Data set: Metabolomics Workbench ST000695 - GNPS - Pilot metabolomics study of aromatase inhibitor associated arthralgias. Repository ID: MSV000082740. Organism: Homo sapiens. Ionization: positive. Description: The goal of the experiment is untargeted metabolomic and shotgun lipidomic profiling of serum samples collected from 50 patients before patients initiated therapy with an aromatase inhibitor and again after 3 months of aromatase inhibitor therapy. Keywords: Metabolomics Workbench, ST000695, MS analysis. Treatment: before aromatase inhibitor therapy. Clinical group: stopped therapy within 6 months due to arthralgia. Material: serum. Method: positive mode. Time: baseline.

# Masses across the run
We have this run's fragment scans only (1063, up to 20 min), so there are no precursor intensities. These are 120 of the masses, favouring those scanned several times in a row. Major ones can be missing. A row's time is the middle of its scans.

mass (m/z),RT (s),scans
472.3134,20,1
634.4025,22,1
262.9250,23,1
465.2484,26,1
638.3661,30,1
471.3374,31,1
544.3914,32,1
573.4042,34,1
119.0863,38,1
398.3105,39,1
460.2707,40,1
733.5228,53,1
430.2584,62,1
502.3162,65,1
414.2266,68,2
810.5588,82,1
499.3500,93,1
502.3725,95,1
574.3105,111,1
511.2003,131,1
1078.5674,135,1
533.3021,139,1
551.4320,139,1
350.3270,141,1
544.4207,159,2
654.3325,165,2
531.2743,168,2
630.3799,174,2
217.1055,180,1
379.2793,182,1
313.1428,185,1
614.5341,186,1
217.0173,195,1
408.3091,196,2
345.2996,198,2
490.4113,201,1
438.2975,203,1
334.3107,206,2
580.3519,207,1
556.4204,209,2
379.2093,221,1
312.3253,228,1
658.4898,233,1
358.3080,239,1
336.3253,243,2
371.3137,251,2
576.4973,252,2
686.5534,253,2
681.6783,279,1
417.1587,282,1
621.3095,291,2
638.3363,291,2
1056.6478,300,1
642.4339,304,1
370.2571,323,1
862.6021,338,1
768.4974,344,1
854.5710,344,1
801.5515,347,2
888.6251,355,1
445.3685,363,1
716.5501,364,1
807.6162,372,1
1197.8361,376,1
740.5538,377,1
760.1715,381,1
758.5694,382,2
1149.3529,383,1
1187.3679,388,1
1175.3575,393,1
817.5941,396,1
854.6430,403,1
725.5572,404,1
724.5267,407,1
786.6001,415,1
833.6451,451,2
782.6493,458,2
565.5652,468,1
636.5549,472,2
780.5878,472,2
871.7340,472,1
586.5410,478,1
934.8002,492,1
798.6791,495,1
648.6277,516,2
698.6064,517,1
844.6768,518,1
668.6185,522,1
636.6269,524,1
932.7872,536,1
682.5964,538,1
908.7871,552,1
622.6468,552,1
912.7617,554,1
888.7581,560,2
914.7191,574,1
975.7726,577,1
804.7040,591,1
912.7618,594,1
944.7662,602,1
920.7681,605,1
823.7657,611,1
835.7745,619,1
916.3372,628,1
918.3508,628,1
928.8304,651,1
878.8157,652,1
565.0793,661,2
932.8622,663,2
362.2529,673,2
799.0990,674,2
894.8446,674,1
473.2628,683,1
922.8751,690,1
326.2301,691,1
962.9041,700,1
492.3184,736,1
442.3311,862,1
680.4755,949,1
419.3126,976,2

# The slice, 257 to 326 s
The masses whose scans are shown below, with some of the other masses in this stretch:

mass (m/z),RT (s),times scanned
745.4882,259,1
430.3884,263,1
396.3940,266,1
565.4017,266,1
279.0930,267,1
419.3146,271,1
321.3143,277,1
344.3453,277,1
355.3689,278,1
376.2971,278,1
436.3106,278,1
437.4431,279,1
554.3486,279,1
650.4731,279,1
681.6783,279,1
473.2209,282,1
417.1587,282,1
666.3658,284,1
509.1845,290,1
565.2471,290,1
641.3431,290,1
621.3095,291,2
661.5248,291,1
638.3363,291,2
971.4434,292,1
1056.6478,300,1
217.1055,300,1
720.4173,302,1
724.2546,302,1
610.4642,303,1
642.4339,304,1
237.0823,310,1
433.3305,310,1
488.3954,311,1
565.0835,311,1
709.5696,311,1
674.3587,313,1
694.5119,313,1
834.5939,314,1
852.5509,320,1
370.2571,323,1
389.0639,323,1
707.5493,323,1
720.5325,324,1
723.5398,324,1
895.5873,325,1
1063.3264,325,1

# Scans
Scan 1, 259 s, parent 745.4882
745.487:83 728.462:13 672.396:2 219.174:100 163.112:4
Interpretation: Tentatively CC(C)(C)c1cc(Cn2c(=O)n(Cc3cc(C(C)(C)C)c(O)c(C(C)(C)C)c3)c(=O)n(Cc3cc(C(C)(C)C)c(O)c(C(C)(C)C)c3)c2=O)ccc1O (C44H61N3O6, [M+NH4]+). Likely class: Benzene and substituted derivatives.
Candidates for C44H61N3O6 [M+NH4]+, with the chance of each:
  0.67 CC(C)(C)c1cc(Cn2c(=O)n(Cc3cc(C(C)(C)C)c(O)c(C(C)(C)C)c3)c(=O)n(Cc3cc(C(C)(C)C)c(O)c(C(C)(C)C)c3)c2=O)ccc1O
  0.33 not listed
Fragment ions:
  745.487: precursor
  728.462: C44H62N3O6+
  219.174: C15H23O+

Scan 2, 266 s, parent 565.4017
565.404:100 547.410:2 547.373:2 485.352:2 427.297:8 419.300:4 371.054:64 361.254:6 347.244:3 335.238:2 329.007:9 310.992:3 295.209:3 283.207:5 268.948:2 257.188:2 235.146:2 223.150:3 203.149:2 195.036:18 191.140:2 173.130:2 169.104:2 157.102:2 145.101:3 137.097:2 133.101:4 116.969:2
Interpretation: Ion formula probably C40H53O2+.

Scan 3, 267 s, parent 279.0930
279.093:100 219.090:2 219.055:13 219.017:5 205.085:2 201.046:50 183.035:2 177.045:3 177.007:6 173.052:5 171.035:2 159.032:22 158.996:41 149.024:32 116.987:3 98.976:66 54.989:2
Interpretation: The ion is C18H16OP+. Much of the strong signal is not assigned to this ion.

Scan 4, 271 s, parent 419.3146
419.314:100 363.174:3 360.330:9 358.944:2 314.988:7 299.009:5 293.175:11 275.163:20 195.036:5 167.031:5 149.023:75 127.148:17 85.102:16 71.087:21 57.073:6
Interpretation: [M+H]+ of C26H42O4; a weak lead is Diisononyl phthalate, CC(C)CCCCCCOC(=O)c1ccccc1C(=O)OCCCCCCC(C)C or something close to it. Likely class: Benzene and substituted derivatives. A better scan would help confirm this.
Fragment ions:
  419.314: precursor
  293.175: C17H25O4+
  275.163: C17H23O3+
  149.023: C8H5O3+
  127.148: C9H19+
  85.102: C6H13+

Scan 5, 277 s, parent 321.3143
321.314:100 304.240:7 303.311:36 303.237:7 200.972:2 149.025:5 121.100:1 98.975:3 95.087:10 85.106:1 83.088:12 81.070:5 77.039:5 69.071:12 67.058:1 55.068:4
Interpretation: The ion is C22H41O+. A better scan would help confirm this.

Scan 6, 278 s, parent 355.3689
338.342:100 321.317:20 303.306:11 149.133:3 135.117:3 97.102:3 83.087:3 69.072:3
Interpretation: Ion formula probably C22H47N2O+.
Fragment ions:
  338.342: C22H44NO+

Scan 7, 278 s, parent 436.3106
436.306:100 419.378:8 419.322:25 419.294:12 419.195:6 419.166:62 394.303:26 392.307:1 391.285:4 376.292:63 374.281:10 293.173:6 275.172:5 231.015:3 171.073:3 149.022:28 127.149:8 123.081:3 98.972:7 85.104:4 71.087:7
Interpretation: Neutral losses: C2H2O to 394.303, C2H4O2 to 376.292. Fragments with one fitting formula: 127.149 C9H19+.

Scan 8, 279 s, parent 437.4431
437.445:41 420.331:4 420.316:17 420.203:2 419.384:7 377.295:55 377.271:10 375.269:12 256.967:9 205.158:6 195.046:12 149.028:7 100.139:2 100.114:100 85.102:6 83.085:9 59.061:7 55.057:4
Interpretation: Ion formula probably C28H57N2O+. A better scan would help confirm this. Much of the strong signal is not assigned to this ion.

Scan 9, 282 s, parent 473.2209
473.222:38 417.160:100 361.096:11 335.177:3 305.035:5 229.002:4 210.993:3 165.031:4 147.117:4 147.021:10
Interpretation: Neutral losses: C4H8 to 417.160. Candidate ion formulas, none certain: C23H39O6P2+ 0.27.

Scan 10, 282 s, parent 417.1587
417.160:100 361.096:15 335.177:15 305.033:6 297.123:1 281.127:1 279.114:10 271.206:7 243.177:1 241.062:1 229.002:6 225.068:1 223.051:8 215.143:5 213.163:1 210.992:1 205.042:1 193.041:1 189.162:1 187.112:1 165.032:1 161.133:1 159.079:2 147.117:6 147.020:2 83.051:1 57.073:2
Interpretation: Tentatively CC(C)(C)c1ccc(OP2OCC3(COP(O)OC3)CO2)c(C(C)(C)C)c1 (C19H30O6P2, [M+H]+).
Candidates for C19H30O6P2 [M+H]+, with the chance of each:
  0.53 CC(C)(C)c1ccc(OP2OCC3(COP(O)OC3)CO2)c(C(C)(C)C)c1
  0.47 not listed
Fragment ions:
  417.160: precursor
  361.096: C15H23O6P2+
  335.177: C19H28O3P+
  305.033: C11H15O6P2+
  229.002: C5H11O6P2+
  225.068: C11H14O3P+
  215.143: C15H19O+
  213.163: C16H21+
  161.133: C12H17+
  147.117: C11H15+
  147.020: C5H8O3P+

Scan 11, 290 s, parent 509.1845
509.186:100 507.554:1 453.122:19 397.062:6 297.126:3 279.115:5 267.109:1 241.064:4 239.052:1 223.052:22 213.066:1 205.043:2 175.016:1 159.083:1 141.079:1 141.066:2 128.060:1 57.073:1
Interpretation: Likely metal adduct ion.

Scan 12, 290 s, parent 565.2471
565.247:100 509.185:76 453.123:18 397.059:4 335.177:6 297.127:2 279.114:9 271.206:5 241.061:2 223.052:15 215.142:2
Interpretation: Ion formula probably C29H43O7P2+.
Fragment ions:
  565.247: precursor
  509.185: C25H35O7P2+
  453.123: C21H27O7P2+
  397.059: C17H19O7P2+
  271.206: C19H27O+

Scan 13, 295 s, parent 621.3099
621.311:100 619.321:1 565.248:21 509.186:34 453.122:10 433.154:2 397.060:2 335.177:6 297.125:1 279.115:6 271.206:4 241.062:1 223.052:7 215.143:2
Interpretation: Ion C33H51O7P2+, likely [M+H]+ of C33H50O7P2; structure open. Likely class: Benzene and substituted derivatives.
Fragment ions:
  621.311: precursor
  565.248: C29H43O7P2+
  509.186: C25H35O7P2+
  453.122: C21H27O7P2+
  433.154: C19H31O7P2+
  397.060: C17H19O7P2+
  271.206: C19H27O+
  223.052: C11H12O3P+
  215.143: C15H19O+

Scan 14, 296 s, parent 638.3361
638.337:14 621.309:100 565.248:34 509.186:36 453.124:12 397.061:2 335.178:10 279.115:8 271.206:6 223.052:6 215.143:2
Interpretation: Comes out with scan 13, and together they fit one molecule, C33H50O7P2, as [M+H]+ there and [M+NH4]+ here. The ion is then C33H54NO7P2+.
Candidates for C33H50O7P2 [M+NH4]+, with the chance of each:
  0.39 CC(C)(C)c1ccc(OP2OCC3(CO2)COP(=O)(Oc2ccc(C(C)(C)C)cc2C(C)(C)C)OC3)c(C(C)(C)C)c1
  0.61 not listed
Fragment ions:
  638.337: precursor
  621.309: C33H51O7P2+
  565.248: C29H43O7P2+
  509.186: C25H35O7P2+
  453.124: C21H27O7P2+
  279.115: C15H20O3P+
  271.206: C19H27O+
  223.052: C11H12O3P+

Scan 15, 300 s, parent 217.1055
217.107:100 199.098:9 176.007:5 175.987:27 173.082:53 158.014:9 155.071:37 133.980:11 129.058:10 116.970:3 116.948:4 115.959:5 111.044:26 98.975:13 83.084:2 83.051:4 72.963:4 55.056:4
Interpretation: Likely Lactone G (AA-DEG), O=C1CCCCC(=O)OCCOCCO1 or a close isomer (C10H16O5, [M+H]+).
Candidates, with the chance of each:
  0.33 Lactone G (AA-DEG), O=C1CCCCC(=O)OCCOCCO1 as [M+H]+
  0.07 bis(2-hydroxyethyl) hexanedioate, O=C(CCCCC(=O)OCCO)OCCO as [M+H-H2O]+
  0.60 not listed
Fragment ions:
  217.107: precursor
  199.098: C10H15O4+
  173.082: C8H13O4+
  155.071: C8H11O3+
  111.044: C6H7O2+

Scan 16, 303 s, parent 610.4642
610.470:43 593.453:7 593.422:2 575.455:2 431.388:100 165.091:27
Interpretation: [M+NH4]+ of C35H60O7; a weak lead is Cc1c(C)c2c(c(C)c1OC1OC(CO)C(O)C(O)C1O)CCC(C)(CCCC(C)CCCC(C)CCCC(C)C)O2 or something close to it. Likely class: Prenol lipids.
Fragment ions:
  610.470: precursor
  431.388: C29H51O2+
  165.091: C10H13O2+

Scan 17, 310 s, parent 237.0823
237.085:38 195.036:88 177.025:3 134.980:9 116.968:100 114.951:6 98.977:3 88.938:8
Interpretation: Likely inorganic or metal-containing ion.

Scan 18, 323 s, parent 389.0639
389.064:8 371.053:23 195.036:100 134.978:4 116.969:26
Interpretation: The ion at 195.036 would be the monomer if this is a proton-bound dimer.

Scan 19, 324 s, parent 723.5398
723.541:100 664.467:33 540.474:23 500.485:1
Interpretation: Tentatively the lipid SM 34:2;O2 (C39H77N2O6P, [M+Na]+).
Fragment ions:
  723.541: precursor
  664.467: C36H68NNaO6P+

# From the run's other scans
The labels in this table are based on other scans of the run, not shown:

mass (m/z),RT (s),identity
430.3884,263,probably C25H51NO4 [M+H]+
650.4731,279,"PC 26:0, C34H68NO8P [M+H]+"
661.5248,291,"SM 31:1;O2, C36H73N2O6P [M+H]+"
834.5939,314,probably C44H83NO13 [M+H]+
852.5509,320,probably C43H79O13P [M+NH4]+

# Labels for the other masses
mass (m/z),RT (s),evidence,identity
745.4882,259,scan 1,"tentatively CC(C)(C)c1cc(Cn2c(=O)n(Cc3cc(C(C)(C)C)c(O)c(C(C)(C)C)c3)c(=O)n(Cc3cc(C(C)(C)C)c(O)c(C(C)(C)C)c3)c2=O)ccc1O, C44H61N3O6 [M+NH4]+, usually a lab contaminant"
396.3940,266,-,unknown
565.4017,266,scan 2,tentatively C40H53O2+
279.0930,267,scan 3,probably C18H16OP+ (the spectrum may be mixed)
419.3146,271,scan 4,"tentatively Diisononyl phthalate or an isomer, C26H42O4 [M+H]+, usually a lab contaminant"
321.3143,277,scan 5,probably C22H41O+
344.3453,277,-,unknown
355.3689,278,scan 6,tentatively C22H47N2O+
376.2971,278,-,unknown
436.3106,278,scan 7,unknown
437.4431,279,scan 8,tentatively C28H57N2O+ (the spectrum may be mixed)
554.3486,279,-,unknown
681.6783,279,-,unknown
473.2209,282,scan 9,unknown
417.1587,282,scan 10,"tentatively CC(C)(C)c1ccc(OP2OCC3(COP(O)OC3)CO2)c(C(C)(C)C)c1, C19H30O6P2 [M+H]+, usually a lab contaminant"
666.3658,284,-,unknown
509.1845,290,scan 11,probably a metal adduct ion
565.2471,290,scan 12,tentatively C29H43O7P2+
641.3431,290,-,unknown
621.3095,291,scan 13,probably C33H50O7P2 [M+H]+
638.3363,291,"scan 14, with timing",probably [M+NH4]+ of the molecule that gives 621.3095 (C33H50O7P2)
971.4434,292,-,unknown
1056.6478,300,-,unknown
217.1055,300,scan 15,"likely Lactone G (AA-DEG) or an isomer, C10H16O5 [M+H]+, usually a lab contaminant"
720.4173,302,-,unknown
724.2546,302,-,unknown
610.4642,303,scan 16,"tentatively Cc1c(C)c2c(c(C)c1OC1OC(CO)C(O)C(O)C1O)CCC(C)(CCCC(C)CCCC(C)CCCC(C)C)O2 or an isomer, C35H60O7 [M+NH4]+"
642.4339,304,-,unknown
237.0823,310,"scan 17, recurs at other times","probably an inorganic or metal-containing ion (perhaps background, or a peak's tail)"
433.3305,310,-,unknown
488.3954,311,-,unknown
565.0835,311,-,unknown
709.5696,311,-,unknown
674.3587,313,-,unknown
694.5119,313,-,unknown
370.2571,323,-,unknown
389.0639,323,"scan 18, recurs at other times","unknown (perhaps background, or a peak's tail)"
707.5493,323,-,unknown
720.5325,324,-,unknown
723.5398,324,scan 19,"tentatively SM 34:2;O2, C39H77N2O6P [M+Na]+"
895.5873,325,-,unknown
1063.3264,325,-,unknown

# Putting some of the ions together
- At 291 s, 2 masses probably come from one molecule, C33H50O7P2: 621.3095 [M+H]+ and 638.3363 [M+NH4]+.